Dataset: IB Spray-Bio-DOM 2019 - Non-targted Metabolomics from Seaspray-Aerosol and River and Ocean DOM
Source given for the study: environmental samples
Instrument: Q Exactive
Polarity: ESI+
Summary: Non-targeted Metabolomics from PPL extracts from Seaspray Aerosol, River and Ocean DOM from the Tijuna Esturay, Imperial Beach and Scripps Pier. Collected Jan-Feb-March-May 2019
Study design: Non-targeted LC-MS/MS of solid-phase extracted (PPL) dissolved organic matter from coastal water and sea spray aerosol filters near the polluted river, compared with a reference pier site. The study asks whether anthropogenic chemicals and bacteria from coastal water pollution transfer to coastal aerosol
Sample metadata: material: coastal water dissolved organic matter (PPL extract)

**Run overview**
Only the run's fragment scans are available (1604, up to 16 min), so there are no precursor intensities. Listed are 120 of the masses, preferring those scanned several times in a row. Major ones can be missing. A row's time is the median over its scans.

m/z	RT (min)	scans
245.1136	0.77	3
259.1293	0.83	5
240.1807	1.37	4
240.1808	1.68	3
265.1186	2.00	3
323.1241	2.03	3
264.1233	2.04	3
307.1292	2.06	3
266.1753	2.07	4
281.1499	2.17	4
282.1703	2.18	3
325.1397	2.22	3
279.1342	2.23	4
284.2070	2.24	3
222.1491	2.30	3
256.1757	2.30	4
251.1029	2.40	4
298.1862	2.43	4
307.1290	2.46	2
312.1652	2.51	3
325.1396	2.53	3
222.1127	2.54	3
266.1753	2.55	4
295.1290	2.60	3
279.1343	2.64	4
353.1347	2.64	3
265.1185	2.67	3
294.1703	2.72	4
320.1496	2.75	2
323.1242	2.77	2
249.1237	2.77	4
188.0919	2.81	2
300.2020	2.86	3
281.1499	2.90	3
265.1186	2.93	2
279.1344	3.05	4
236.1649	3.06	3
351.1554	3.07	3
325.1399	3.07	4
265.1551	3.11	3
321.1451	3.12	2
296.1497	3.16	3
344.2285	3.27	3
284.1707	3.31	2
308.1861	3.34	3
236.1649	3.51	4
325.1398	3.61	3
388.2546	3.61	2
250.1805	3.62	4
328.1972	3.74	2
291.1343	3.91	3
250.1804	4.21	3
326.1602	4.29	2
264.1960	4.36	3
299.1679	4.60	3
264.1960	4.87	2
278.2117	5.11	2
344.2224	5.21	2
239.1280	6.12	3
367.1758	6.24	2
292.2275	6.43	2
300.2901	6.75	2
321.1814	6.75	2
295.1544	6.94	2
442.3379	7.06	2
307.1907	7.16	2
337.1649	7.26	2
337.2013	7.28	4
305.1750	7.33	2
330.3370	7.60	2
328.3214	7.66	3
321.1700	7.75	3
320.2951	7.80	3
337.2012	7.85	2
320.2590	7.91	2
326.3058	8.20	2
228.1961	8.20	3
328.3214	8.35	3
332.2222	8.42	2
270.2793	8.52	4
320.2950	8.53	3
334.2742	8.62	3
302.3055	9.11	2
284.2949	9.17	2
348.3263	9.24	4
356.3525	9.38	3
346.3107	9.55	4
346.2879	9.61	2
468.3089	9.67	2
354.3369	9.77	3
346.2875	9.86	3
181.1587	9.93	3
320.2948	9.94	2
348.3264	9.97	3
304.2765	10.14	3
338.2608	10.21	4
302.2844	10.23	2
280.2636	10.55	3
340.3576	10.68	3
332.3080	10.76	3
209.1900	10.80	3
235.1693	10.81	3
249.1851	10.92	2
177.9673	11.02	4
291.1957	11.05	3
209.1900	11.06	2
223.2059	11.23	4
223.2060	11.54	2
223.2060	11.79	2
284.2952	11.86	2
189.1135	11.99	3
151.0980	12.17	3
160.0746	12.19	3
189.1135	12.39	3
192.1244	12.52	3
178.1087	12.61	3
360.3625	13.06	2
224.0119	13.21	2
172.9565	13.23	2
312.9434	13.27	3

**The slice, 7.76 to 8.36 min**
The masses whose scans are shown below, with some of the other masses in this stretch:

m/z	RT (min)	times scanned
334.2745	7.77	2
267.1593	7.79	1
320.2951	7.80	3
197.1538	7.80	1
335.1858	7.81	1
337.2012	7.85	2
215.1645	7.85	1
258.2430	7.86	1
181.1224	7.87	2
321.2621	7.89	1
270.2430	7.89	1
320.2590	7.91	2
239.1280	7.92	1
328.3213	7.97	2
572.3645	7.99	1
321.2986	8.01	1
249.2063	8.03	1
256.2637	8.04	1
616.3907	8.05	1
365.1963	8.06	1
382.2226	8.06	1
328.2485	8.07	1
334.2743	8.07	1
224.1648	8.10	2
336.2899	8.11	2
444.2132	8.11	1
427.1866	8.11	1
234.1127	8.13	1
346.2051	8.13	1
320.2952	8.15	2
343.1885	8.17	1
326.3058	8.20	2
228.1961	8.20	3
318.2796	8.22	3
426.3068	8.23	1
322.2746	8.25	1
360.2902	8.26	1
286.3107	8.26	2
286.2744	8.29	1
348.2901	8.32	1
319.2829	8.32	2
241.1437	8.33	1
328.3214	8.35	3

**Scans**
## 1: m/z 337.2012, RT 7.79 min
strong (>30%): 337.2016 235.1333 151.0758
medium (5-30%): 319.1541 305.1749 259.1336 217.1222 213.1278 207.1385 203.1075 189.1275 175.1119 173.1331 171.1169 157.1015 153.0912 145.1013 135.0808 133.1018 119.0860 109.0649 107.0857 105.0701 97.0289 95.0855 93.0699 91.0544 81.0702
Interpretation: The ion is C19H29O5+.
Peaks: 337.2016 = C19H29O5+ precursor | 305.1749 = C18H25O4+ loss of CH4O | 259.1336 = C16H19O3+ | 235.1333 = C14H19O3+ | 217.1222 = C14H17O2+ | 207.1385 = C13H19O2+ | 203.1075 = C13H15O2+ | 189.1275 = C13H17O+ | 175.1119 = C12H15O+ | 173.1331 = C13H17+ | 171.1169 = C13H15+ | 157.1015 = C12H13+ | 153.0912 = C9H13O2+ | 151.0758 = C9H11O2+ | 145.1013 = C11H13+ | 135.0808 = C9H11O+ | 133.1018 = C10H13+ | 119.0860 = C9H11+ | 109.0649 = C7H9O+ | 107.0857 = C8H11+ | 105.0701 = C8H9+ | 97.0289 = C5H5O2+ | 95.0855 = C7H11+ | 93.0699 = C7H9+ | 91.0544 = C7H7+ | 81.0702 = C6H9+

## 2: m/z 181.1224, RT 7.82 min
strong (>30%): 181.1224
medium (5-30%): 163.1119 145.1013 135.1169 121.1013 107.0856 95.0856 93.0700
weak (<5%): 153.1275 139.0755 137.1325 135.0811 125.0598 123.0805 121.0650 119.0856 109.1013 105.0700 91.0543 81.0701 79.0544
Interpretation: C11H16O2, seen as [M+H]+. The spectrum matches Dihydroactinidiolide, CC1(C)CCCC2(C)OC(=O)C=C12 (MSI level 2). Belongs to Organoheterocyclic compounds > Benzofurans.
Peaks: 181.1224 = C11H17O2+ precursor | 163.1119 = C11H15O+ loss of H2O | 153.1275 = C10H17O+ loss of CO | 145.1013 = C11H13+ loss of 2 H2O | 139.0755 = C8H11O2+ loss of C3H6 | 137.1325 = C10H17+ loss of CO2 | 135.1169 = C10H15+ loss of CH2O2 | 125.0598 = C7H9O2+ loss of C4H8 | 123.0805 = C8H11O+ loss of C3H6O | 121.1013 = C9H13+ loss of C2H4O2 | 121.0650 = C8H9O+ loss of C3H8O | 119.0856 = C9H11+ loss of C2H6O2 | 109.1013 = C8H13+ loss of C3H4O2 | 107.0856 = C8H11+ loss of C3H6O2 | 105.0700 = C8H9+ loss of C3H8O2 | 95.0856 = C7H11+ loss of C4H6O2 | 93.0700 = C7H9+ loss of C4H8O2 | 91.0543 = C7H7+ loss of C4H10O2 | 81.0701 = C6H9+ | 79.0544 = C6H7+

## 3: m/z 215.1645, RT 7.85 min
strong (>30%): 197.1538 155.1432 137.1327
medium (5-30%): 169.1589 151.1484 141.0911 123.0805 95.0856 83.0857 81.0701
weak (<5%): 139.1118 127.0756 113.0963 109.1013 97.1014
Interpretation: Likely formula C12H22O3 ([M+H]+, ion C12H23O3+).
Peaks: 197.1538 = C12H21O2+ loss of H2O | 169.1589 = C11H21O+ loss of CH2O2 | 155.1432 = C10H19O+ loss of C2H4O2 | 151.1484 = C11H19+ loss of CH2O2 + H2O | 141.0911 = C8H13O2+ loss of C4H10O | 137.1327 = C10H17+ loss of C2H6O3 | 109.1013 = C8H13+ | 95.0856 = C7H11+ | 83.0857 = C6H11+ | 81.0701 = C6H9+

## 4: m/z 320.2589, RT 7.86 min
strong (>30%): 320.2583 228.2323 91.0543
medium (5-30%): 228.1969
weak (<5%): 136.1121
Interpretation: Likely formula C20H34NO2 ([M]+, ion C20H34NO2+).
Candidates for C20H34NO2 [M]+, with the chance of each: C[N+](C)(CCCCCCCCCCC(=O)O)Cc1ccccc1 (in silico) 20% | not listed 80%
Peaks: 320.2583 = C20H34NO2+ precursor | 228.2323 = C14H30NO+ loss of C6H4O | 228.1969 = C13H26NO2+ loss of C7H8 | 91.0543 = C7H7+

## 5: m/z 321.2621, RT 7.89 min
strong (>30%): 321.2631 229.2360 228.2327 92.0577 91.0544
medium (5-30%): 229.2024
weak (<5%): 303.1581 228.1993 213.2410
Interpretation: The ion is C20H34NO2+. What was isolated is the M+1 isotope of that ion.

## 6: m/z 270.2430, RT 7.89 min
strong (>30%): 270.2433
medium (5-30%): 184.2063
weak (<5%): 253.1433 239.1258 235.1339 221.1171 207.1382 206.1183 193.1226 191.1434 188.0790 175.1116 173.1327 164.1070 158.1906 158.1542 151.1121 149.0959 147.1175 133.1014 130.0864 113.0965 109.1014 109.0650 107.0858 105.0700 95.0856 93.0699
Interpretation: Likely formula C16H31NO2 ([M+H]+, ion C16H32NO2+).
Peaks: 270.2433 = C16H32NO2+ precursor | 184.2063 = C12H26N+ loss of C4H6O2 | 158.1906 = C10H24N+ | 158.1542 = C9H20NO+ | 133.1014 = C10H13+ | 130.0864 = C6H12NO2+ | 113.0965 = C7H13O+ | 109.1014 = C8H13+ | 107.0858 = C8H11+ | 95.0856 = C7H11+

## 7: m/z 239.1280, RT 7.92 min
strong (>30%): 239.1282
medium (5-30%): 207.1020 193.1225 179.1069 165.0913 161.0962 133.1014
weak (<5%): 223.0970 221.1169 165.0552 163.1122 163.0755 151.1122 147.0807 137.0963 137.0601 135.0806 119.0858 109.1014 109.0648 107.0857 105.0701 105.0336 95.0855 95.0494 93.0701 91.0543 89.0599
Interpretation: Likely formula C13H18O4 ([M+H]+, ion C13H19O4+).
Peaks: 239.1282 = C13H19O4+ precursor | 223.0970 = C12H15O4+ loss of CH4 | 221.1169 = C13H17O3+ loss of H2O | 207.1020 = C12H15O3+ loss of CH4O | 193.1225 = C12H17O2+ loss of CH2O2 | 179.1069 = C11H15O2+ loss of C2H4O2 | 165.0913 = C10H13O2+ loss of C3H6O2 | 165.0552 = C9H9O3+ loss of C4H10O | 163.1122 = C11H15O+ loss of C2H4O3 | 163.0755 = C10H11O2+ loss of C3H8O2 | 161.0962 = C11H13O+ loss of C2H6O3 | 151.1122 = C10H15O+ loss of C3H4O3 | 147.0807 = C10H11O+ loss of C3H8O3 | 137.0963 = C9H13O+ | 137.0601 = C8H9O2+ | 135.0806 = C9H11O+ | 133.1014 = C10H13+ | 119.0858 = C9H11+ | 109.1014 = C8H13+ | 109.0648 = C7H9O+ | 107.0857 = C8H11+ | 105.0701 = C8H9+ | 105.0336 = C7H5O+ | 95.0855 = C7H11+ | 95.0494 = C6H7O+ | 93.0701 = C7H9+ | 91.0543 = C7H7+ | 89.0599 = C4H9O2+

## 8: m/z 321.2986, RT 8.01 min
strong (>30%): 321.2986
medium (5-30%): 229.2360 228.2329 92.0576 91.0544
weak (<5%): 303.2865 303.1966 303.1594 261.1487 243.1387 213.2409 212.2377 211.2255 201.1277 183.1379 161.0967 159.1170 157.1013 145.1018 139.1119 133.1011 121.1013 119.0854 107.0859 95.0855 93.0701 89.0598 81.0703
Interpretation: Best ion formula, uncertain: C21H38NO+. What was isolated is the M+1 isotope of that ion.

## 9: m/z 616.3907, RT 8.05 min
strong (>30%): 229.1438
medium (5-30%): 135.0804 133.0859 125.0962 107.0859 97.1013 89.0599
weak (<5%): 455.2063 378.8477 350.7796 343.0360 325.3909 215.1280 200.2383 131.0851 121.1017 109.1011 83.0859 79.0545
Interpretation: Likely formula C28H54O13 ([M+NH4]+, ion C28H58NO13+). This scan alone may not settle the call.
Candidates for C28H54O13 [M+NH4]+, with the chance of each: O=C(CCCCCCCCC(=O)OCCOCCOCCOCCOCCO)OCCOCCOCCOCCO (in silico) 8% | O=C(O)CCCCCCCCC(=O)OCCOCCOCCOCCOCCOCCOCCOCCOCCO (in silico) 7% | not listed 85%
Peaks: 229.1438 = C12H21O4+ | 200.2383 = C13H30N+ | 135.0804 = C9H11O+ | 133.0859 = C6H13O3+ | 125.0962 = C8H13O+ | 107.0859 = C8H11+ | 97.1013 = C7H13+ | 89.0599 = C4H9O2+

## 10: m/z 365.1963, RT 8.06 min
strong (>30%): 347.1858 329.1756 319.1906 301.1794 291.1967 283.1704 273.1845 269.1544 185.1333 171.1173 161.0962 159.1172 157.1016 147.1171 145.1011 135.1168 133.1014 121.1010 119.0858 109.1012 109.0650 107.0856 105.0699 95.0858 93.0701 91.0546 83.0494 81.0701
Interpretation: The ion is C20H29O6+.
Peaks: 347.1858 = C20H27O5+ loss of H2O | 329.1756 = C20H25O4+ loss of 2 H2O | 319.1906 = C19H27O4+ loss of CH2O2 | 301.1794 = C19H25O3+ loss of CH2O2 + H2O | 291.1967 = C18H27O3+ loss of C2H2O3 | 283.1704 = C19H23O2+ | 273.1845 = C18H25O2+ loss of C2H4O4 | 269.1544 = C18H21O2+ | 185.1333 = C14H17+ | 171.1173 = C13H15+ | 161.0962 = C11H13O+ | 159.1172 = C12H15+ | 157.1016 = C12H13+ | 147.1171 = C11H15+ | 145.1011 = C11H13+ | 135.1168 = C10H15+ | 133.1014 = C10H13+ | 121.1010 = C9H13+ | 119.0858 = C9H11+ | 109.1012 = C8H13+ | 109.0650 = C7H9O+ | 107.0856 = C8H11+ | 105.0699 = C8H9+ | 95.0858 = C7H11+ | 93.0701 = C7H9+ | 91.0546 = C7H7+ | 83.0494 = C5H7O+ | 81.0701 = C6H9+

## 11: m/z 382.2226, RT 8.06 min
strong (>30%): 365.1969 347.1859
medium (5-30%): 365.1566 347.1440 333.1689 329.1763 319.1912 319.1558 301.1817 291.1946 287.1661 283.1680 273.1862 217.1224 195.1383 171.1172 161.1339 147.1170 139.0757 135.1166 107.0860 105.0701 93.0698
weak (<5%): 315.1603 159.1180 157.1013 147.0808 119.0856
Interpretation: Likely formula C20H28O6 ([M+NH4]+, ion C20H32NO6+).
Peaks: 365.1969 = C20H29O6+ loss of NH3 | 347.1859 = C20H27O5+ loss of H2O + NH3 | 319.1912 = C19H27O4+ loss of CH5NO2 | 315.1603 = C19H23O4+ | 273.1862 = C18H25O2+ | 217.1224 = C14H17O2+ | 195.1383 = C12H19O2+ | 171.1172 = C13H15+ | 157.1013 = C12H13+ | 147.1170 = C11H15+ | 147.0808 = C10H11O+ | 139.0757 = C8H11O2+ | 135.1166 = C10H15+ | 119.0856 = C9H11+ | 107.0860 = C8H11+ | 105.0701 = C8H9+ | 93.0698 = C7H9+

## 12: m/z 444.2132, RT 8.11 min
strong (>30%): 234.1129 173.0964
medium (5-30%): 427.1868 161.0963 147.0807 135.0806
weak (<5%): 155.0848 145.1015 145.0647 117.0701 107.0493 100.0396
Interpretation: The ion is C23H30N3O6+. Class: Benzene and substituted derivatives.
Peaks: 427.1868 = C23H27N2O6+ loss of NH3 | 234.1129 = C13H16NO3+ | 173.0964 = C12H13O+ | 161.0963 = C11H13O+ | 147.0807 = C10H11O+ | 145.1015 = C11H13+ | 135.0806 = C9H11O+ | 100.0396 = C4H6NO2+

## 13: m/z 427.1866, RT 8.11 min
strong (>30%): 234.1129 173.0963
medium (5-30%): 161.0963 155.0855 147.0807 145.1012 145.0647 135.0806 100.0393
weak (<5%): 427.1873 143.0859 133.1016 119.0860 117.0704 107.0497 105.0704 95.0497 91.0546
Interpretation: Tentatively CC(C)(c1ccc(OCC2CNC(=O)O2)cc1)c1ccc(OCC2CNC(=O)O2)cc1 (C23H26N2O6, [M+H]+).
Candidates for C23H26N2O6 [M+H]+, with the chance of each: CC(C)(c1ccc(OCC2CNC(=O)O2)cc1)c1ccc(OCC2CNC(=O)O2)cc1 54% | not listed 46%
Peaks: 427.1873 = C23H27N2O6+ precursor | 234.1129 = C13H16NO3+ | 173.0963 = C12H13O+ | 161.0963 = C11H13O+ | 155.0855 = C12H11+ | 147.0807 = C10H11O+ | 145.1012 = C11H13+ | 145.0647 = C10H9O+ | 135.0806 = C9H11O+ | 100.0393 = C4H6NO2+

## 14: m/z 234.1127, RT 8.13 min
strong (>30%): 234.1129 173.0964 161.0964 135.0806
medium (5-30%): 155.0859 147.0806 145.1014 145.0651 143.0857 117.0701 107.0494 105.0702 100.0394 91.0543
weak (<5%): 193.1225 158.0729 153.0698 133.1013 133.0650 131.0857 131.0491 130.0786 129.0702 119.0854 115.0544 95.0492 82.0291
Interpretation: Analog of Metaxalone (Cc1cc(C)cc(OCC2CNC(=O)O2)c1); mass difference +12.0000, +C. So [M+H]+ of C13H15NO3. The formula is firmer than the structure.
Peaks: 234.1129 = C13H16NO3+ precursor | 173.0964 = C12H13O+ loss of CH3NO2 | 161.0964 = C11H13O+ loss of C2H3NO2 | 155.0859 = C12H11+ loss of CH5NO3 | 147.0806 = C10H11O+ loss of C3H5NO2 | 145.1014 = C11H13+ loss of C2H3NO3 | 145.0651 = C10H9O+ loss of C3H7NO2 | 143.0857 = C11H11+ loss of C2H5NO3 | 135.0806 = C9H11O+ loss of C4H5NO2 | 133.1013 = C10H13+ | 131.0857 = C10H11+ | 131.0491 = C9H7O+ | 129.0702 = C10H9+ | 119.0854 = C9H11+ | 117.0701 = C9H9+ | 115.0544 = C9H7+ | 107.0494 = C7H7O+ | 105.0702 = C8H9+ | 100.0394 = C4H6NO2+ | 95.0492 = C6H7O+ | 91.0543 = C7H7+

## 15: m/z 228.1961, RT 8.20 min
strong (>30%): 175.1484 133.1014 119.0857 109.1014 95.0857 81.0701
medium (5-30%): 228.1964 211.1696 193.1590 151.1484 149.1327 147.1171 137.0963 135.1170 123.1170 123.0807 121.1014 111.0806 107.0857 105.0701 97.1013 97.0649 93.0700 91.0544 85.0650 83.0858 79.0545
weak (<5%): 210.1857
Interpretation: The ion is C13H26NO2+. Class: Fatty Acyls.
Peaks: 228.1964 = C13H26NO2+ precursor | 211.1696 = C13H23O2+ loss of NH3 | 210.1857 = C13H24NO+ loss of H2O | 193.1590 = C13H21O+ loss of H2O + NH3 | 175.1484 = C13H19+ loss of 2 H2O + NH3 | 151.1484 = C11H19+ loss of C2H7NO2 | 149.1327 = C11H17+ | 147.1171 = C11H15+ | 135.1170 = C10H15+ | 133.1014 = C10H13+ | 123.1170 = C9H15+ | 123.0807 = C8H11O+ | 121.1014 = C9H13+ | 119.0857 = C9H11+ | 111.0806 = C7H11O+ | 109.1014 = C8H13+ | 107.0857 = C8H11+ | 105.0701 = C8H9+ | 97.1013 = C7H13+ | 97.0649 = C6H9O+ | 95.0857 = C7H11+ | 93.0700 = C7H9+ | 91.0544 = C7H7+ | 85.0650 = C5H9O+ | 83.0858 = C6H11+ | 81.0701 = C6H9+ | 79.0545 = C6H7+

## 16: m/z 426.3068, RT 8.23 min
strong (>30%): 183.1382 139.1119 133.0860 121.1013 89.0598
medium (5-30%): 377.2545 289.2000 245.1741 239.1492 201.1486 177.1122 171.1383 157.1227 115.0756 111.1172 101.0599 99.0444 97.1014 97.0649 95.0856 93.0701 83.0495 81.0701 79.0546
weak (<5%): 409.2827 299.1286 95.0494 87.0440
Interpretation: Likely formula C20H40O8 ([M+NH4]+, ion C20H44NO8+).
Candidates for C20H40O8 [M+NH4]+, with the chance of each: COC(=O)CCCCCCCCOCCOCCOCCOCCOCCO (in silico) 13% | not listed 87%
Peaks: 377.2545 = C19H37O7+ | 239.1492 = C10H23O6+ | 201.1486 = C11H21O3+ | 183.1382 = C11H19O2+ | 177.1122 = C8H17O4+ | 171.1383 = C10H19O2+ | 157.1227 = C9H17O2+ | 139.1119 = C9H15O+ | 133.0860 = C6H13O3+ | 121.1013 = C9H13+ | 115.0756 = C6H11O2+ | 111.1172 = C8H15+ | 101.0599 = C5H9O2+ | 99.0444 = C5H7O2+ | 97.1014 = C7H13+ | 97.0649 = C6H9O+ | 95.0856 = C7H11+ | 93.0701 = C7H9+ | 89.0598 = C4H9O2+ | 83.0495 = C5H7O+ | 81.0701 = C6H9+ | 79.0546 = C6H7+

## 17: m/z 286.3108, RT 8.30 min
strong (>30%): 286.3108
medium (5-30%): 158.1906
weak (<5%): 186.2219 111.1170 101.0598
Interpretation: Likely formula C18H40NO ([M]+, ion C18H40NO+).
Candidates for C18H40NO [M]+, with the chance of each: CCCCCCCC[N+](C)(C)CCCCCCCCO (in silico) 16% | not listed 84%
Peaks: 286.3108 = C18H40NO+ precursor | 186.2219 = C12H28N+ | 158.1906 = C10H24N+ | 111.1170 = C8H15+

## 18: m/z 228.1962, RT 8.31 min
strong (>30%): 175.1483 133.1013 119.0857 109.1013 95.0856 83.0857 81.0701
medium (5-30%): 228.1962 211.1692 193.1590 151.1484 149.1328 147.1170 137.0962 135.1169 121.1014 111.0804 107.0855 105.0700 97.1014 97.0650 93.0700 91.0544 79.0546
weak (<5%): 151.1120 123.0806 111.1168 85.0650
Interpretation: The ion is C13H26NO2+. Class: Fatty Acyls.
Peaks: 228.1962 = C13H26NO2+ precursor | 211.1692 = C13H23O2+ loss of NH3 | 193.1590 = C13H21O+ loss of H2O + NH3 | 175.1483 = C13H19+ loss of 2 H2O + NH3 | 151.1484 = C11H19+ loss of C2H7NO2 | 151.1120 = C10H15O+ | 149.1328 = C11H17+ | 147.1170 = C11H15+ | 135.1169 = C10H15+ | 133.1013 = C10H13+ | 123.0806 = C8H11O+ | 121.1014 = C9H13+ | 119.0857 = C9H11+ | 111.1168 = C8H15+ | 111.0804 = C7H11O+ | 109.1013 = C8H13+ | 107.0855 = C8H11+ | 105.0700 = C8H9+ | 97.1014 = C7H13+ | 97.0650 = C6H9O+ | 95.0856 = C7H11+ | 93.0700 = C7H9+ | 91.0544 = C7H7+ | 85.0650 = C5H9O+ | 83.0857 = C6H11+ | 81.0701 = C6H9+ | 79.0546 = C6H7+

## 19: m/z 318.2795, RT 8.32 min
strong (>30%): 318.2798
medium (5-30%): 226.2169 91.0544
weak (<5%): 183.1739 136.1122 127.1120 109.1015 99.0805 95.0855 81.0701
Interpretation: The ion is C21H36NO+. Class: Benzene and substituted derivatives.
Peaks: 318.2798 = C21H36NO+ precursor | 226.2169 = C14H28NO+ loss of C7H8 | 183.1739 = C12H23O+ | 136.1122 = C9H14N+ | 95.0855 = C7H11+ | 91.0544 = C7H7+

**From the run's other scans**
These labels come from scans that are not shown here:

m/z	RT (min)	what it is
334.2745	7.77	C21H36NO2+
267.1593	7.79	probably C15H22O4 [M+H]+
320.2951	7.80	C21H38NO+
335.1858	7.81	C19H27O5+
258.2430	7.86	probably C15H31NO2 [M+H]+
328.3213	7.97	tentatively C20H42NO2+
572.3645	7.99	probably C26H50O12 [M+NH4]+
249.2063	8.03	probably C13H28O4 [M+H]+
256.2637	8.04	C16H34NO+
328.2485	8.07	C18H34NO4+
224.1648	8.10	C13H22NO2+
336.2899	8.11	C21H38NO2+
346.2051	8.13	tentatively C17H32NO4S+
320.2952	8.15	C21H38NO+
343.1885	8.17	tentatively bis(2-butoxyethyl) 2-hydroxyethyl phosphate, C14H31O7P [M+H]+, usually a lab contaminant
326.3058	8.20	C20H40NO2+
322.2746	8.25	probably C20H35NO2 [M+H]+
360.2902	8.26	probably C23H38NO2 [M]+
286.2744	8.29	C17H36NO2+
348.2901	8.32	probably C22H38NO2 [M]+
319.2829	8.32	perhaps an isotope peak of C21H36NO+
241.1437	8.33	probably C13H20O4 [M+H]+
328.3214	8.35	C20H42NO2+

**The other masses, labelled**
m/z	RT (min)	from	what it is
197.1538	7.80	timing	probably [M+H-H2O]+ of the molecule that gives 215.1645 (C12H22O3)
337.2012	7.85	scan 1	C19H29O5+
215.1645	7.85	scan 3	probably C12H22O3 [M+H]+
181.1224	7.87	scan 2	putatively Dihydroactinidiolide, C11H16O2 [M+H]+
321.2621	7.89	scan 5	perhaps an isotope peak of C20H34NO2+
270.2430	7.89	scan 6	probably C16H31NO2 [M+H]+
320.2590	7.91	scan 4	probably C20H34NO2 [M]+
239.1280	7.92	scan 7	probably C13H18O4 [M+H]+
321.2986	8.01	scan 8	perhaps an isotope peak of C21H38NO+
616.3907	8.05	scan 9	probably C28H54O13 [M+NH4]+
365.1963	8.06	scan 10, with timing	probably [M+H]+ of the molecule that gives 382.2226 (C20H28O6)
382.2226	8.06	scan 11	probably C20H28O6 [M+NH4]+
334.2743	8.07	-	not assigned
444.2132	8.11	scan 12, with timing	probably [M+NH4]+ of the molecule that gives 427.1866 (C23H26N2O6), usually a lab contaminant
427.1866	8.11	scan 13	tentatively CC(C)(c1ccc(OCC2CNC(=O)O2)cc1)c1ccc(OCC2CNC(=O)O2)cc1, C23H26N2O6 [M+H]+, usually a lab contaminant
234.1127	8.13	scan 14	probably C13H15NO3 [M+H]+
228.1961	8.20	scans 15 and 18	C13H26NO2+
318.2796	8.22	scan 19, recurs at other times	C21H36NO+ (perhaps background, or a peak's tail)
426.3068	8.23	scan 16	probably C20H40O8 [M+NH4]+
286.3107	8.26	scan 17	probably C18H40NO [M]+

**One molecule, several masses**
- At 7.85 min, 2 masses probably come from one molecule, C12H22O3: 215.1645 [M+H]+ and 197.1538 [M+H-H2O]+.
- At 8.06 min, 2 masses probably come from one molecule, C20H28O6: 382.2226 [M+NH4]+ and 365.1963 [M+H]+.
- At 8.11 min, 2 masses probably come from one molecule, tentatively CC(C)(c1ccc(OCC2CNC(=O)O2)cc1)c1ccc(OCC2CNC(=O)O2)cc1 (C23H26N2O6), usually a lab contaminant: 427.1866 [M+H]+ and 444.2132 [M+NH4]+.